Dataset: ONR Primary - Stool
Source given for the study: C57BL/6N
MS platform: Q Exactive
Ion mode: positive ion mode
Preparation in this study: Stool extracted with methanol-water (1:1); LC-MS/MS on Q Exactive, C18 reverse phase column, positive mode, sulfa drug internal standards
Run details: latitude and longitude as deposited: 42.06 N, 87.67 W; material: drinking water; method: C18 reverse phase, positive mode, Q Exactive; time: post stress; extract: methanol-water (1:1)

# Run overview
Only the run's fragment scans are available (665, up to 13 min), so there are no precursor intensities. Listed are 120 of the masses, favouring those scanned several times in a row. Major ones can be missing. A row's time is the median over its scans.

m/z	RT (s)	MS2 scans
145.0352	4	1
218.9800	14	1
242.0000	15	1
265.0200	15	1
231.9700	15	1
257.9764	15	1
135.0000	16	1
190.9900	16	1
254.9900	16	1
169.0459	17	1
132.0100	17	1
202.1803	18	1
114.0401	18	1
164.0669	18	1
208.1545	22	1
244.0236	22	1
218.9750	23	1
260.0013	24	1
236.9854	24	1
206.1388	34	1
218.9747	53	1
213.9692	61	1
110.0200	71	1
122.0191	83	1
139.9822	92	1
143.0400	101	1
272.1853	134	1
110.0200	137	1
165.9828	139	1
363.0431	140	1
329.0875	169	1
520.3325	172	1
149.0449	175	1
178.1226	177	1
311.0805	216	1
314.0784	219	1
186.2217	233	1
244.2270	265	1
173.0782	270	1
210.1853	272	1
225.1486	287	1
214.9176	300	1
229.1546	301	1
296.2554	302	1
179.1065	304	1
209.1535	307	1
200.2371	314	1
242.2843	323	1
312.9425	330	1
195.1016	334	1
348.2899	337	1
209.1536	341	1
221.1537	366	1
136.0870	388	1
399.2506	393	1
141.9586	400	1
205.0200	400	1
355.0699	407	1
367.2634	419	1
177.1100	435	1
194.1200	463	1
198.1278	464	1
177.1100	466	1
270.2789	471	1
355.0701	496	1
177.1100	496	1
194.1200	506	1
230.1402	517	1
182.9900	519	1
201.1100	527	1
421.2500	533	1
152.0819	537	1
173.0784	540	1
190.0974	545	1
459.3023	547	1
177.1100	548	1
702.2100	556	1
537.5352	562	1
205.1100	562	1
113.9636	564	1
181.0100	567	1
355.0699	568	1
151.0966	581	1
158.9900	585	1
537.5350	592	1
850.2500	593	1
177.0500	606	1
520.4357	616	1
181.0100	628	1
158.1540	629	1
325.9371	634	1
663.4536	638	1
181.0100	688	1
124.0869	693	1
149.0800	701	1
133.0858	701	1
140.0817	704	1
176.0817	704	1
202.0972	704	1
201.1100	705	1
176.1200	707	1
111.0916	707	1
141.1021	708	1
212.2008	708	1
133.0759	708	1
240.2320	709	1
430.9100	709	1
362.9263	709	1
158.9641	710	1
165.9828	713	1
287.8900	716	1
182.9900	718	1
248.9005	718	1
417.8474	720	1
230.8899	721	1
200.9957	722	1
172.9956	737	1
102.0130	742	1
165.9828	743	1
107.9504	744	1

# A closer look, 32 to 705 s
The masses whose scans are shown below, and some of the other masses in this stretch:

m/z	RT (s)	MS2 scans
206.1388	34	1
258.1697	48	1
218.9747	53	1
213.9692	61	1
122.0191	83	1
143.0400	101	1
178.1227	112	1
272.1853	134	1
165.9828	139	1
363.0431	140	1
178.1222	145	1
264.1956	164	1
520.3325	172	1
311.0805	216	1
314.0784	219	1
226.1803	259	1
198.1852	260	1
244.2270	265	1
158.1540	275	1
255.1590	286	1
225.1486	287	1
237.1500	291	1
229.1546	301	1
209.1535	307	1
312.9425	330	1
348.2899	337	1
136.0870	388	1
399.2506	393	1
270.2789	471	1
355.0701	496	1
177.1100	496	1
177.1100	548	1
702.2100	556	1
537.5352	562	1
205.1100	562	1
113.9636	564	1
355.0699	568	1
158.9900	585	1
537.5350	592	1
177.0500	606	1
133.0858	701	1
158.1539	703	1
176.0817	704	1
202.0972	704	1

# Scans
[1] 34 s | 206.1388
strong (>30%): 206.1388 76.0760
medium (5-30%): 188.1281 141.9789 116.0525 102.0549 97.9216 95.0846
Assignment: Likely Dexpanthenol, CC(C)(CO)C(O)C(=O)NCCCO (C9H19NO4, [M+H]+). Estimated probability 0.80. Class: Fatty Acyls.
Chance of each structure for C9H19NO4 [M+H]+:
Dexpanthenol, CC(C)(CO)C(O)C(=O)NCCCO 0.80
other 0.20
Assigned peaks:
76.0760 C3H10NO+ loss of C6H10O3
95.0846 C7H11+
102.0549 C4H8NO2+ (*C(=O)NCCCO)
188.1281 C9H18NO3+ loss of H2O
206.1388 precursor

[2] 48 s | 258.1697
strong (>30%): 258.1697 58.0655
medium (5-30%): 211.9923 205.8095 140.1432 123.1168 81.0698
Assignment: Likely formula C13H23NO4 ([M+H]+, ion C13H24NO4+). Estimated probability 0.99.
Chance of each structure for C13H23NO4 [M+H]+:
4-oxo-4-(2,2,6,6-tetramethylpiperidin-4-yl)oxybutanoic acid, CC1(C)CC(OC(=O)CCC(=O)O)CC(C)(C)N1 0.39
COC(=O)CC(=O)OC1CC(C)(C)NC(C)(C)C1 0.07
other 0.54
Assigned peaks:
58.0655 C3H8N+
81.0698 C6H9+ loss of C7H15NO4
123.1168 C9H15+ loss of C4H9NO4
140.1432 C9H18N+ loss of C4H6O4
258.1697 precursor

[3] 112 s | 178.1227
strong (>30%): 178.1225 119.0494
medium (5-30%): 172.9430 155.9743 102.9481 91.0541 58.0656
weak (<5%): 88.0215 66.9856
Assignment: Composition C11H16NO+; not identified further. Estimated probability 1.00.
Chance of each structure for C11H16NO [M]+:
trimethyl(phenacyl)azanium, C[N+](C)(C)CC(=O)c1ccccc1 0.23
(3-formylphenyl)methyl-trimethylazanium, C[N+](C)(C)Cc1cccc(C=O)c1 0.18
(2-formylphenyl)methyl-trimethylazanium, C[N+](C)(C)Cc1ccccc1C=O 0.17
(4-formylphenyl)methyl-trimethylazanium, C[N+](C)(C)Cc1ccc(C=O)cc1 0.04
other 0.38
Assigned peaks:
58.0656 C3H8N+ loss of C8H8O
91.0541 C7H7+ loss of C4H9NO
119.0494 C8H7O+ loss of C3H9N
178.1225 precursor

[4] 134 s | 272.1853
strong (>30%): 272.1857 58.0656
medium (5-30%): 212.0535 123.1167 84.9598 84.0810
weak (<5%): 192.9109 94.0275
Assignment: Likely formula C14H25NO4 ([M+H]+, ion C14H26NO4+). Estimated probability 0.95. Class: Fatty Acyls.
Chance of each structure for C14H25NO4 [M+H]+:
COC(=O)CCC(=O)OC1CC(C)(C)NC(C)(C)C1 0.25
CC1(C)CC(OC(=O)CCCC(=O)O)CC(C)(C)N1 0.23
CC(CC(=O)OC1CC(C)(C)NC(C)(C)C1)C(=O)O 0.04
other 0.48
Assigned peaks:
58.0656 C3H8N+
84.0810 C5H10N+ loss of C9H16O4
123.1167 C9H15+ loss of C5H11NO4
272.1857 precursor

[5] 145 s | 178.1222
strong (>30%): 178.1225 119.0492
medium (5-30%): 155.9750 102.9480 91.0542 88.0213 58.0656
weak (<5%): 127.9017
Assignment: Composition C11H16NO+; not identified further. Estimated probability 1.00.
Chance of each structure for C11H16NO [M]+:
trimethyl(phenacyl)azanium, C[N+](C)(C)CC(=O)c1ccccc1 0.23
(3-formylphenyl)methyl-trimethylazanium, C[N+](C)(C)Cc1cccc(C=O)c1 0.18
(2-formylphenyl)methyl-trimethylazanium, C[N+](C)(C)Cc1ccccc1C=O 0.17
(4-formylphenyl)methyl-trimethylazanium, C[N+](C)(C)Cc1ccc(C=O)cc1 0.04
other 0.38
Assigned peaks:
58.0656 C3H8N+ loss of C8H8O
91.0542 C7H7+ loss of C4H9NO
119.0492 C8H7O+ loss of C3H9N
178.1225 precursor

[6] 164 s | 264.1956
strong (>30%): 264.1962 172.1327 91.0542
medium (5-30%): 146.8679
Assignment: Likely formula C16H25NO2 ([M+H]+, ion C16H26NO2+). Estimated probability 0.84.
Chance of each structure for C16H25NO2 [M+H]+:
2-[1-benzyl-4-(2-hydroxyethyl)piperidin-4-yl]ethanol, OCCC1(CCO)CCN(Cc2ccccc2)CC1 0.28
other 0.72
Assigned peaks:
91.0542 C7H7+ loss of C9H19NO2
172.1327 C9H18NO2+ loss of C7H8
264.1962 precursor

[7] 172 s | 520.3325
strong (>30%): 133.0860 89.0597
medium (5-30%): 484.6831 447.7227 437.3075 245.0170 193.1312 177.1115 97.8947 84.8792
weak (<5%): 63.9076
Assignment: Best structure, with high confidence: undecaethylene glycol, OCCOCCOCCOCCOCCOCCOCCOCCOCCOCCOCCO (C22H46O12, [M+NH4]+). Estimated probability 0.93. Class: Organooxygen compounds.
Chance of each structure for C22H46O12 [M+NH4]+:
undecaethylene glycol, OCCOCCOCCOCCOCCOCCOCCOCCOCCOCCOCCO 0.93
other 0.07
Assigned peaks:
89.0597 C4H9O2+ (*CCOCCO)
133.0860 C6H13O3+ (*CCOCCOCCO)
177.1115 C8H17O4+ (*CCOCCOCCOCCO)

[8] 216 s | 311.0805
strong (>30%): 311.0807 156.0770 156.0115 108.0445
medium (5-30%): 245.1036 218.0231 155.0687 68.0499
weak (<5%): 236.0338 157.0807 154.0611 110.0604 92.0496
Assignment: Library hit: Sulfadimethoxine; C12H14N4O4S; [M+H]+; COc1cc(NS(=O)(=O)c2ccc(N)cc2)nc(OC)n1. Could also be Sulfadoxine (COc1ncnc(NS(=O)(=O)c2ccc(N)cc2)c1OC). Belongs to Benzene and substituted derivatives.
Assigned peaks:
92.0496 C6H6N+
108.0445 C6H6NO+
110.0604 C6H8NO+
154.0611 C6H8N3O2+ loss of C6H7NO2S
156.0115 C6H6NO2S+ loss of C6H9N3O2
156.0770 C6H10N3O2+ loss of C6H5NO2S
218.0231 C6H8N3O4S+ loss of C6H7N
245.1036 C12H13N4O2+ loss of H2O2S
311.0807 precursor

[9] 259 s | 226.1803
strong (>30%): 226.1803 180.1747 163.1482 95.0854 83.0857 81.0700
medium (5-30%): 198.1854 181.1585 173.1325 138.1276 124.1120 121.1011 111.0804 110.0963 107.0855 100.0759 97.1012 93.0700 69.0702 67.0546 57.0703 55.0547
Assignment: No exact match. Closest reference: FA 13:1;O2 ([M+H-H2O]+ 227.1642), shifted by -0.9840 (+HN -O). That gives C13H24NO2+. Probably O replaced by NH (such as acid to amide); the site is not known. The scaffold is a hypothesis.
Assigned peaks:
55.0547 C4H7+ loss of C9H17NO2
57.0703 C4H9+ loss of C9H15NO2
67.0546 C5H7+ loss of C8H17NO2
69.0702 C5H9+ loss of C8H15NO2
81.0700 C6H9+ loss of C7H15NO2
83.0857 C6H11+ loss of C7H13NO2
93.0700 C7H9+ loss of C6H15NO2
95.0854 C7H11+ loss of C6H13NO2
97.1012 C7H13+ loss of C6H11NO2
100.0759 C5H10NO+ loss of C8H14O
107.0855 C8H11+ loss of C5H13NO2
110.0963 C7H12N+ loss of C6H12O2
111.0804 C7H11O+ loss of C6H13NO
121.1011 C9H13+ loss of C4H11NO2
124.1120 C8H14N+ loss of C5H10O2
138.1276 C9H16N+ loss of C4H8O2
163.1482 C12H19+ loss of CH5NO2
180.1747 C12H22N+ loss of CH2O2
181.1585 C12H21O+ loss of CH3NO
226.1803 precursor

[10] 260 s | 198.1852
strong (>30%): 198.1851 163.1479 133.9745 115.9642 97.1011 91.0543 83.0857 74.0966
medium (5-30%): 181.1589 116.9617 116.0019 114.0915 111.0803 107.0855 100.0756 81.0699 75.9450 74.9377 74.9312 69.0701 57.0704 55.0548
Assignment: Composition C12H24NO+; not identified further. Estimated probability 1.00.
Assigned peaks:
55.0548 C4H7+ loss of C8H17NO
57.0704 C4H9+ loss of C8H15NO
69.0701 C5H9+ loss of C7H15NO
74.0966 C4H12N+ loss of C8H12O
81.0699 C6H9+ loss of C6H15NO
83.0857 C6H11+ loss of C6H13NO
91.0543 C7H7+
97.1011 C7H13+ loss of C5H11NO
100.0756 C5H10NO+ loss of C7H14
107.0855 C8H11+
111.0803 C7H11O+ loss of C5H13N
114.0915 C6H12NO+ loss of C6H12
163.1479 C12H19+ loss of H2O + NH3
181.1589 C12H21O+ loss of NH3
198.1851 precursor

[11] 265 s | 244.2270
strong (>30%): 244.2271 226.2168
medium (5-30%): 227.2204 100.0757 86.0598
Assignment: Likely formula C14H29NO2 ([M+H]+, ion C14H30NO2+). Estimated probability 0.95.
Assigned peaks:
86.0598 C4H8NO+ loss of C10H22O
100.0757 C5H10NO+ loss of C9H20O
226.2168 C14H28NO+ loss of H2O
244.2271 precursor

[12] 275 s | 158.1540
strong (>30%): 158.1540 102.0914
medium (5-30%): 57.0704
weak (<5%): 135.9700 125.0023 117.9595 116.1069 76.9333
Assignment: Likely formula C9H19NO ([M+H]+, ion C9H20NO+). Estimated probability 0.97.
Assigned peaks:
57.0704 C4H9+ loss of C5H11NO
102.0914 C5H12NO+ loss of C4H8
158.1540 precursor

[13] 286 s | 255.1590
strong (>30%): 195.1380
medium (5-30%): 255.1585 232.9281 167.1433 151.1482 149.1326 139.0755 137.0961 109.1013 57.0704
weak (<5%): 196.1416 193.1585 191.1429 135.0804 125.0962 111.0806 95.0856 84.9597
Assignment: Likely formula C14H22O4 ([M+H]+, ion C14H23O4+). Estimated probability 0.90.
Assigned peaks:
57.0704 C4H9+ loss of C10H14O4
109.1013 C8H13+ loss of C6H10O4
125.0962 C8H13O+ loss of C6H10O3
137.0961 C9H13O+ loss of C5H10O3
139.0755 C8H11O2+ loss of C6H12O2
149.1326 C11H17+ loss of C3H6O4
151.1482 C11H19+ loss of C3H4O4
167.1433 C11H19O+ loss of C3H4O3
191.1429 C13H19O+ loss of CH2O2 + H2O
193.1585 C13H21O+ loss of CH2O3
195.1380 C12H19O2+ loss of C2H4O2
255.1585 precursor

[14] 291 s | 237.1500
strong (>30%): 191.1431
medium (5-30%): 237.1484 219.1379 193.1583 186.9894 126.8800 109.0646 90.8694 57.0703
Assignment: Likely formula C14H20O3 ([M+H]+, ion C14H21O3+). Estimated probability 0.93.
Assigned peaks:
57.0703 C4H9+ loss of C10H12O3
109.0646 C7H9O+ loss of C7H12O2
191.1431 C13H19O+ loss of CH2O2
193.1583 C13H21O+ loss of CO2
219.1379 C14H19O2+ loss of H2O
237.1484 precursor

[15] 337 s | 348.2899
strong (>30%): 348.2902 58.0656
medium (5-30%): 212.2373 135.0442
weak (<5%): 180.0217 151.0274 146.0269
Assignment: Likely formula C22H38NO2 ([M]+, ion C22H38NO2+). Estimated probability 0.88.
Chance of each structure:
(3-carboxyphenyl)methyl-dodecyl-dimethylazanium, CCCCCCCCCCCC[N+](C)(C)Cc1cccc(C(=O)O)c1 as [M]+ 0.21
(4-carboxyphenyl)methyl-dodecyl-dimethylazanium, CCCCCCCCCCCC[N+](C)(C)Cc1ccc(C(=O)[O-])cc1 as [M]+ 0.04
other 0.75
Assigned peaks:
58.0656 C3H8N+
135.0442 C8H7O2+
212.2373 C14H30N+ loss of C8H8O2
348.2902 precursor

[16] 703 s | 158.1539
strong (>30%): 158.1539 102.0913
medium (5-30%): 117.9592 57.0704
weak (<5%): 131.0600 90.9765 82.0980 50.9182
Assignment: Likely formula C9H19NO ([M+H]+, ion C9H20NO+). A better scan would help confirm this. Estimated probability 0.85.
Chance of each structure for C9H19NO [M+H]+:
N-tert-butyl-2,2-dimethylpropanamide, CC(C)(C)NC(=O)C(C)(C)C 0.11
N,N-dibutylformamide, CCCCN(C=O)CCCC 0.06
3-(tert-butylamino)pentan-2-one, CCC(NC(C)(C)C)C(C)=O 0.04
other 0.79
Assigned peaks:
57.0704 C4H9+ loss of C5H11NO
102.0913 C5H12NO+ loss of C4H8
158.1539 precursor

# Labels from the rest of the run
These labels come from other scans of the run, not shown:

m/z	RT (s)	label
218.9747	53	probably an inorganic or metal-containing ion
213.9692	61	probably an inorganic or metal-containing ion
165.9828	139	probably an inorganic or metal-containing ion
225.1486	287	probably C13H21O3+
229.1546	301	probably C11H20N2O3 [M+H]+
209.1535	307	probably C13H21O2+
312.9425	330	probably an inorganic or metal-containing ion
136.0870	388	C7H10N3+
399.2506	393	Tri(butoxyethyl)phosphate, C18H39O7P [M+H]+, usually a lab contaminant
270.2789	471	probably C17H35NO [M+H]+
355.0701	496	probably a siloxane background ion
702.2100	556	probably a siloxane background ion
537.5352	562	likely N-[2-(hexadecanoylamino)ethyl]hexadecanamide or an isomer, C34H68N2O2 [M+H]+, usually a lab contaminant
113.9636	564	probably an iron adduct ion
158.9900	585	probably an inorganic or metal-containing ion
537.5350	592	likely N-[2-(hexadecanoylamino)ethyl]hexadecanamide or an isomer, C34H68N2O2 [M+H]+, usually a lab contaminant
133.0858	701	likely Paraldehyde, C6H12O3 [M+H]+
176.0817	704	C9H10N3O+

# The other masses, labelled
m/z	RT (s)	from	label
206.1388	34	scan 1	likely Dexpanthenol, C9H19NO4 [M+H]+
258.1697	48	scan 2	probably C13H23NO4 [M+H]+
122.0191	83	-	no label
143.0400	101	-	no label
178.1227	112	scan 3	C11H16NO+
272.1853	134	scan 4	probably C14H25NO4 [M+H]+
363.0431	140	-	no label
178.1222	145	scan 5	C11H16NO+
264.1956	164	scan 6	probably C16H25NO2 [M+H]+
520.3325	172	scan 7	undecaethylene glycol, C22H46O12 [M+NH4]+, usually a lab contaminant
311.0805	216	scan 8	putatively Sulfadimethoxine or an isomer, C12H14N4O4S [M+H]+, often an added standard
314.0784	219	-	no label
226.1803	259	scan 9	C13H24NO2+
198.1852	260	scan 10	C12H24NO+
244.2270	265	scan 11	probably C14H29NO2 [M+H]+
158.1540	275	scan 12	probably C9H19NO [M+H]+
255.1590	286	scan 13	probably C14H22O4 [M+H]+
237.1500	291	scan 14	probably C14H20O3 [M+H]+
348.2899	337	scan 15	probably C22H38NO2 [M]+
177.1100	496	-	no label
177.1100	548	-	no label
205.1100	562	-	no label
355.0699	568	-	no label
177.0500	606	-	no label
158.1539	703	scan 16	probably C9H19NO [M+H]+
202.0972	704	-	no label